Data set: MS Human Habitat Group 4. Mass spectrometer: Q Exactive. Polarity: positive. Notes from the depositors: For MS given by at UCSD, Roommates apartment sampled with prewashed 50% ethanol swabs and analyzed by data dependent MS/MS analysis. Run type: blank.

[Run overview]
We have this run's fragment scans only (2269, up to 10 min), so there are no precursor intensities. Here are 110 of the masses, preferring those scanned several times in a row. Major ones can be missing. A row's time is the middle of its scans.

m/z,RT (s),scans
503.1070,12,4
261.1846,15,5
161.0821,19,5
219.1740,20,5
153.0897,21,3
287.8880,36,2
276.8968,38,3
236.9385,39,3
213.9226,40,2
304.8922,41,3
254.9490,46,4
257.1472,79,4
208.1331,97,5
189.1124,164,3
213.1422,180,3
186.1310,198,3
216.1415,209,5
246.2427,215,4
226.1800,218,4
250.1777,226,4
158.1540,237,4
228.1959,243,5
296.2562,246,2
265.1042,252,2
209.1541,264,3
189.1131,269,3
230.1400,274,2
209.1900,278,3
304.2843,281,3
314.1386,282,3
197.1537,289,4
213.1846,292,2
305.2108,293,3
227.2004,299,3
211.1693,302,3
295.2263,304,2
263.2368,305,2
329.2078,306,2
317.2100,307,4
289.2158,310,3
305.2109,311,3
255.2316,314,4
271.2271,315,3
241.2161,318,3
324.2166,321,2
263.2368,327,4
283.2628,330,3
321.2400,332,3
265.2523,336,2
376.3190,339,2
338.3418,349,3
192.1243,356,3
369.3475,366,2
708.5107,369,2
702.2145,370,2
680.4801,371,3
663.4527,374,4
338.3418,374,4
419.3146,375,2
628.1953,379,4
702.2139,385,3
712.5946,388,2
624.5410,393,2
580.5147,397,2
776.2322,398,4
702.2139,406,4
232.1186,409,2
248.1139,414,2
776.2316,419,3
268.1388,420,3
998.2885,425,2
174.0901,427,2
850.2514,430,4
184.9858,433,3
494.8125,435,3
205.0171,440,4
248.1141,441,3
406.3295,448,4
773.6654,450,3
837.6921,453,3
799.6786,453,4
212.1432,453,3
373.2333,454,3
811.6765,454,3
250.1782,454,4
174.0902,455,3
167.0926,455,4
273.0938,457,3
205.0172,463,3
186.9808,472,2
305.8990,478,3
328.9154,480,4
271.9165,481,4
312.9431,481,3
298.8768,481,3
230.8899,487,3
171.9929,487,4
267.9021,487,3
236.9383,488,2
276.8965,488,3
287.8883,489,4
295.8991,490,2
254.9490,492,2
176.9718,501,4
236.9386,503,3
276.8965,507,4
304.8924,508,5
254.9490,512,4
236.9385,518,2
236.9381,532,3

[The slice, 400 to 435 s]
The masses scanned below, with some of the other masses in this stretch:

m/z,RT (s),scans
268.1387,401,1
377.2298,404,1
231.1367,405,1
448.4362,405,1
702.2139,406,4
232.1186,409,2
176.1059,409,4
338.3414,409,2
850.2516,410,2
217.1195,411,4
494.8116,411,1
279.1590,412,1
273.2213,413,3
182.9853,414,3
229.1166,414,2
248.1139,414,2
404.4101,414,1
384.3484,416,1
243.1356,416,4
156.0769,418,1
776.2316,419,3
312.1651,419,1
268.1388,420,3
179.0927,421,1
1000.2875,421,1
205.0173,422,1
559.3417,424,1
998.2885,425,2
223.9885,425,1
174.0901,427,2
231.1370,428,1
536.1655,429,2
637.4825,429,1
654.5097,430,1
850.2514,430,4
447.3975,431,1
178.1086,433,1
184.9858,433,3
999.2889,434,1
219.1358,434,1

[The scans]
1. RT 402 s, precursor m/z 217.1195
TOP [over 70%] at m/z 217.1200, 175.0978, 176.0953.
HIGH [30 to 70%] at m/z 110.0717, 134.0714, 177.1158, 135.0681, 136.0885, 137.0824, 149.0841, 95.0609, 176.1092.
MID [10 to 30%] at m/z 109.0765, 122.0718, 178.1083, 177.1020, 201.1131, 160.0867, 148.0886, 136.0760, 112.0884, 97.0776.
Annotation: Tentative composition C10H13N6+. This spectrum alone may not be enough to confirm it. Some main peaks are unassigned, so the spectrum may be mixed.

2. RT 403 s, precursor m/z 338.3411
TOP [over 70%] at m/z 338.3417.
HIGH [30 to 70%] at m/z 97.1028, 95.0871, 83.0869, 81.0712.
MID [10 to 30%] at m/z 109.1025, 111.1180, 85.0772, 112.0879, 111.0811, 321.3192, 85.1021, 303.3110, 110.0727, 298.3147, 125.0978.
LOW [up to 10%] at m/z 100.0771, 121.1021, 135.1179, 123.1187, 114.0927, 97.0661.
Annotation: Ion formula C22H44NO+; adduct and structure open. A better scan would help confirm this.

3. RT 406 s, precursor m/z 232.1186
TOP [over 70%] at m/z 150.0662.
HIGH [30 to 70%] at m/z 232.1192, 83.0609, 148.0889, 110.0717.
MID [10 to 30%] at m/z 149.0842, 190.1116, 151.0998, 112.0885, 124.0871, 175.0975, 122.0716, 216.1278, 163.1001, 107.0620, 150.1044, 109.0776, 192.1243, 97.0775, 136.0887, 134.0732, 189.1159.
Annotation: Tentative composition C11H14N5O+. This spectrum alone may not be enough to confirm it.

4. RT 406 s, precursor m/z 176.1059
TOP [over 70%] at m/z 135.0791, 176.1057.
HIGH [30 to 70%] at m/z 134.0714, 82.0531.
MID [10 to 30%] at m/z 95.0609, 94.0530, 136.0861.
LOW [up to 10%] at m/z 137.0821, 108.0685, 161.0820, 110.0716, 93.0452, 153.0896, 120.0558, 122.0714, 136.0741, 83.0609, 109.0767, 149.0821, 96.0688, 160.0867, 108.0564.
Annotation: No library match. Formula: undetermined. Low-mass fragments fit 134.0714 C7H8N3+, 120.0558 C6H6N3+, 110.0716 C5H8N3+.

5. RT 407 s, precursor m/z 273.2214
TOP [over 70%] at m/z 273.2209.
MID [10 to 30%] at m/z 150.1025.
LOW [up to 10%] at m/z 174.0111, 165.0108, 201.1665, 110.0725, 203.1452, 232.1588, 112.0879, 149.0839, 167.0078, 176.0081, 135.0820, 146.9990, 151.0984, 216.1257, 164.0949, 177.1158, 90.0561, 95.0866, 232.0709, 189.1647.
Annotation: Tentative composition C19H29O+. This spectrum alone may not be enough to confirm it.

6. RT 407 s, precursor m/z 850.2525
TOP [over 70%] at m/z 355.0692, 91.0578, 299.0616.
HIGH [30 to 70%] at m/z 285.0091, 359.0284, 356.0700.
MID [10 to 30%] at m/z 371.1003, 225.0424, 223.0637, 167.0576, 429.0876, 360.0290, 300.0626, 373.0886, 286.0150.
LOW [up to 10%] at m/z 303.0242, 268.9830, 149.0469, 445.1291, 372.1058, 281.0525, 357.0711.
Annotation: Likely siloxane background ion.

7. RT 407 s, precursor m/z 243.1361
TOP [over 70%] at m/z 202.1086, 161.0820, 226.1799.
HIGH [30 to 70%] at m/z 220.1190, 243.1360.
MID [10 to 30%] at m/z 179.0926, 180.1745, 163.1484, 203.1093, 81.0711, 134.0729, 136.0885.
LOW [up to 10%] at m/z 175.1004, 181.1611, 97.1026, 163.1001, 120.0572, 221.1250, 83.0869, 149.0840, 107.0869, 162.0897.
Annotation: Ion formula C12H15N6+; adduct and structure open. Another ion of the same compound would help confirm this.

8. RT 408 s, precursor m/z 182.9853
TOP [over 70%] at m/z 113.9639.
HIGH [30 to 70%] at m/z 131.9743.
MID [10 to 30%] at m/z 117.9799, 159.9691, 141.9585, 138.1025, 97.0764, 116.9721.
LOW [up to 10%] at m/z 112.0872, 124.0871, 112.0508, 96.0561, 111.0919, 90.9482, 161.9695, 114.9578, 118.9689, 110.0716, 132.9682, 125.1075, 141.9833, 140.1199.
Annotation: Likely inorganic or metal-containing ion.

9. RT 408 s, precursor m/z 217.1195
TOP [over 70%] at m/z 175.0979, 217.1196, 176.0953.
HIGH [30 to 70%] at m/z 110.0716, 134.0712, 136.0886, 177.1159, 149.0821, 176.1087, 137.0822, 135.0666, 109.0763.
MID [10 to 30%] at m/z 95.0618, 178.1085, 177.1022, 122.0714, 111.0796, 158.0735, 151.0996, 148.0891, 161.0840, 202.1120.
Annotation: Tentative composition C10H13N6+. This spectrum alone may not be enough to confirm it.

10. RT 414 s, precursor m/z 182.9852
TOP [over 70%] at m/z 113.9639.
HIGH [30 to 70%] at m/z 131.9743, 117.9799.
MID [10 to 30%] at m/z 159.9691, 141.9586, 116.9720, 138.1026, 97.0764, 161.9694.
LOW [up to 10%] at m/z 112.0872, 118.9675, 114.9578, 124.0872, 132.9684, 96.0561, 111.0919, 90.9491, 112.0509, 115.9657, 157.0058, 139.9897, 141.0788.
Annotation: Likely inorganic or metal-containing ion.

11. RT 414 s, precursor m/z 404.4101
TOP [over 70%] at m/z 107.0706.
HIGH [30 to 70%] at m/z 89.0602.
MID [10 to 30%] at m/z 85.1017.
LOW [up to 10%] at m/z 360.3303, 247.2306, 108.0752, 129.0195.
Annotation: C24H54NO3+; most likely C24H50O3 as [M+NH4]+. No structure assigned.
Possible structures for C24H50O3 [M+NH4]+ (probability):
  2-(2-icosoxyethoxy)ethanol, CCCCCCCCCCCCCCCCCCCCOCCOCCO (0.43)
  1-[2-(2-decoxyethoxy)ethoxy]decane, CCCCCCCCCCOCCOCCOCCCCCCCCCC (0.10)
  CC(C)CCCC(C)CCOCCOCCOCCC(C)CCCC(C)C (0.03)
  none of these (0.44)

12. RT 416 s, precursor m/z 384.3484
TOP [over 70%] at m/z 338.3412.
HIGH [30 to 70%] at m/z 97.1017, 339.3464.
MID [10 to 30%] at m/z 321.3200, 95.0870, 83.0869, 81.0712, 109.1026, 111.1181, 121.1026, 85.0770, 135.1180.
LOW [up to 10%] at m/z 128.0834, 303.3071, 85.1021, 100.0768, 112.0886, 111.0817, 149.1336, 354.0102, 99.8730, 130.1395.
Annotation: Tentative composition C23H46NO3+. A better scan would help confirm this.

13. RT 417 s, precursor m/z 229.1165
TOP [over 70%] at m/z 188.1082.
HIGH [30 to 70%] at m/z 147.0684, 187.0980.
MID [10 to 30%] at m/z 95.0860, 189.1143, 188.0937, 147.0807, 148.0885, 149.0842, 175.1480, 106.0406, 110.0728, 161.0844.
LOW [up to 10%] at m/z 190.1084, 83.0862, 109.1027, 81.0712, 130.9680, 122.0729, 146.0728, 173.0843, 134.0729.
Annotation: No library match. Formula: undetermined. Low-mass fragments fit 106.0406 C5H4N3+.

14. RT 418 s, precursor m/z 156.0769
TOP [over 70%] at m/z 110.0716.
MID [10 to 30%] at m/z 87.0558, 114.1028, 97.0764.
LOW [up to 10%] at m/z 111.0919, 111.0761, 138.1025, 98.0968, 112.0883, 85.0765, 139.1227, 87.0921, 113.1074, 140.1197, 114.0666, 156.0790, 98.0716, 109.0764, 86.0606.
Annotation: Assigned product ions: 110.0716 C5H8N3+, 97.0764 C5H9N2+, 87.0558 C3H7N2O+, 85.0765 C4H9N2+. [M+H]+ of C6H9N3O2; best candidate, uncertain: histidine, NC(Cc1c[nH]cn1)C(=O)O.
Possible structures for C6H9N3O2 [M+H]+ (probability):
  histidine, NC(Cc1c[nH]cn1)C(=O)O (0.54)
  none of these (0.46)

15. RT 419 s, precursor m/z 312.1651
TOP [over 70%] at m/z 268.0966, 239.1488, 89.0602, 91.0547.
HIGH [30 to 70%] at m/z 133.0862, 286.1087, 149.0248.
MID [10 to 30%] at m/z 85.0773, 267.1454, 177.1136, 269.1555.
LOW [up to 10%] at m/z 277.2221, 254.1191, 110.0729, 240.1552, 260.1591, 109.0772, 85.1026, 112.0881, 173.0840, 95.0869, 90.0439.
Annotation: Tentative composition C12H26NO8+. This spectrum alone may not be enough to confirm it.

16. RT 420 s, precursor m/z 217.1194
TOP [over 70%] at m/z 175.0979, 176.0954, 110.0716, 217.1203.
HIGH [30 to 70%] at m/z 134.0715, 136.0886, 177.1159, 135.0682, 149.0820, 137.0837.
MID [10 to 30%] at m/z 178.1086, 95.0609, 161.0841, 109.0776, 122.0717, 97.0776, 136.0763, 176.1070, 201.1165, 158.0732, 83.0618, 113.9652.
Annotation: Tentative composition C10H13N6+. This spectrum alone may not be enough to confirm it. Some main peaks are unassigned, so the spectrum may be mixed.

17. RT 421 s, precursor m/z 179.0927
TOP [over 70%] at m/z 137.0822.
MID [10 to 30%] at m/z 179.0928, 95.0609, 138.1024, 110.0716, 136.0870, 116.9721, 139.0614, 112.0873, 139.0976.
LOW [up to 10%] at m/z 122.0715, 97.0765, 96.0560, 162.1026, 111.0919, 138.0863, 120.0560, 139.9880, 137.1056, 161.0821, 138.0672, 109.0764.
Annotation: C8H11N4O+; most likely C8H10N4O as [M+H]+. No structure assigned.

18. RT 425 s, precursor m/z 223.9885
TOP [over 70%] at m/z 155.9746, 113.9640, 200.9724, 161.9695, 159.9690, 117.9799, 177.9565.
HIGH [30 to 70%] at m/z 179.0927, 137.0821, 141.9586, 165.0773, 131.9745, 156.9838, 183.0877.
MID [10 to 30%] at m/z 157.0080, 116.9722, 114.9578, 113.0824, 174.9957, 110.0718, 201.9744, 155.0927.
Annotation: Likely inorganic or metal-containing ion.

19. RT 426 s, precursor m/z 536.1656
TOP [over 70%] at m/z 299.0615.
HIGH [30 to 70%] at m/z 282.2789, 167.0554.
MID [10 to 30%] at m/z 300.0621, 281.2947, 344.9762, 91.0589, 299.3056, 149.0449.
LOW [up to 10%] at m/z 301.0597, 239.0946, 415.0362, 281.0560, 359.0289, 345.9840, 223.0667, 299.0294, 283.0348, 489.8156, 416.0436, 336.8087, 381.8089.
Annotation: Likely siloxane background ion.

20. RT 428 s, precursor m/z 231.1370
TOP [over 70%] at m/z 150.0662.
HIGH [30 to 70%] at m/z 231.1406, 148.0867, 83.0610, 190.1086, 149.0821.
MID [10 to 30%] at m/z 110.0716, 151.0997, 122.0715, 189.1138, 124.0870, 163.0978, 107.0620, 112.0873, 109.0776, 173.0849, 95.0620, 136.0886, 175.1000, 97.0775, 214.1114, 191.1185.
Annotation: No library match. Formula: undetermined. Neutral losses: NH3 to 214.1114. Low-mass fragments fit 124.0870 C6H10N3+, 122.0715 C6H8N3+, 112.0873 C5H10N3+, 110.0716 C5H8N3+, 83.0610 C4H7N2+. Possible markers: 110.0716 (histidine immonium).

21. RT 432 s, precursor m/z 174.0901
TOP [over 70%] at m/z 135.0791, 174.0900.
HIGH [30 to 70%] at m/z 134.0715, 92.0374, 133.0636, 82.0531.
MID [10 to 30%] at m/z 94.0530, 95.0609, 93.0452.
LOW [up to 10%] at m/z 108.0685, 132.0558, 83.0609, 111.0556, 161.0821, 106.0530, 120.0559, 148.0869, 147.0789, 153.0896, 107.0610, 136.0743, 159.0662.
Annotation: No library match. Formula: undetermined. Low-mass fragments fit 134.0715 C7H8N3+, 132.0558 C7H6N3+, 120.0559 C6H6N3+.

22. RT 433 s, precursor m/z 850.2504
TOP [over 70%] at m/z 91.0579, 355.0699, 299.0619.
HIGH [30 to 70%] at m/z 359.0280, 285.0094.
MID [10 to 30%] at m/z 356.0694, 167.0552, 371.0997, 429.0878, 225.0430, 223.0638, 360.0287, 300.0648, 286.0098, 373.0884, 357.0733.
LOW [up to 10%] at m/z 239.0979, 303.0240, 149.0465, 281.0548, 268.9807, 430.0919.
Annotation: Likely siloxane background ion.

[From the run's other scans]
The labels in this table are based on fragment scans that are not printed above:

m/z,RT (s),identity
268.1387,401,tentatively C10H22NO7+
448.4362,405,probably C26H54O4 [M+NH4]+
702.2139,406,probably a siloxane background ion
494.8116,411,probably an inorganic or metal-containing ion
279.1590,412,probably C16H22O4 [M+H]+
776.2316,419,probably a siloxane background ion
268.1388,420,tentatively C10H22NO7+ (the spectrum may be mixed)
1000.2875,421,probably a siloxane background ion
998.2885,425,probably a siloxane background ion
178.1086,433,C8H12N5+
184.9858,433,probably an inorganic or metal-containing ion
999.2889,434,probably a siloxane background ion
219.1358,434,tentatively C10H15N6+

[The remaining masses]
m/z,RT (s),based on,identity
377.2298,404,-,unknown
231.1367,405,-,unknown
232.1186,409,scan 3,tentatively C11H14N5O+
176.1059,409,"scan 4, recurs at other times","unknown (perhaps background, or a peak's tail)"
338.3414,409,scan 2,probably C22H44NO+
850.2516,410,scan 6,probably a siloxane background ion
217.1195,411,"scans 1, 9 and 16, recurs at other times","tentatively C10H13N6+ (the spectrum may be mixed) (perhaps background, or a peak's tail)"
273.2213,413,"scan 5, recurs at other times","tentatively C19H29O+ (perhaps background, or a peak's tail)"
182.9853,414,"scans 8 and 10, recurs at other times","probably an inorganic or metal-containing ion (perhaps background, or a peak's tail)"
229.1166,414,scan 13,unknown
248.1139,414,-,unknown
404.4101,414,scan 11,probably C24H50O3 [M+NH4]+
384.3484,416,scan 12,tentatively C23H46NO3+
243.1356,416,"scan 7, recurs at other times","probably C12H15N6+ (perhaps background, or a peak's tail)"
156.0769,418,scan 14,"tentatively histidine, C6H9N3O2 [M+H]+"
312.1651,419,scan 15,tentatively C12H26NO8+
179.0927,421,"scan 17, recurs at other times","probably C8H10N4O [M+H]+ (perhaps background, or a peak's tail)"
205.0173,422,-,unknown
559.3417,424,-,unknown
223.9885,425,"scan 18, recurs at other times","probably an inorganic or metal-containing ion (perhaps background, or a peak's tail)"
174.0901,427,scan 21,unknown
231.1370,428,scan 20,unknown
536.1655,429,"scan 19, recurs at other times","probably a siloxane background ion (perhaps background, or a peak's tail)"
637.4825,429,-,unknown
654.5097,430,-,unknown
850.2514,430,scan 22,probably a siloxane background ion
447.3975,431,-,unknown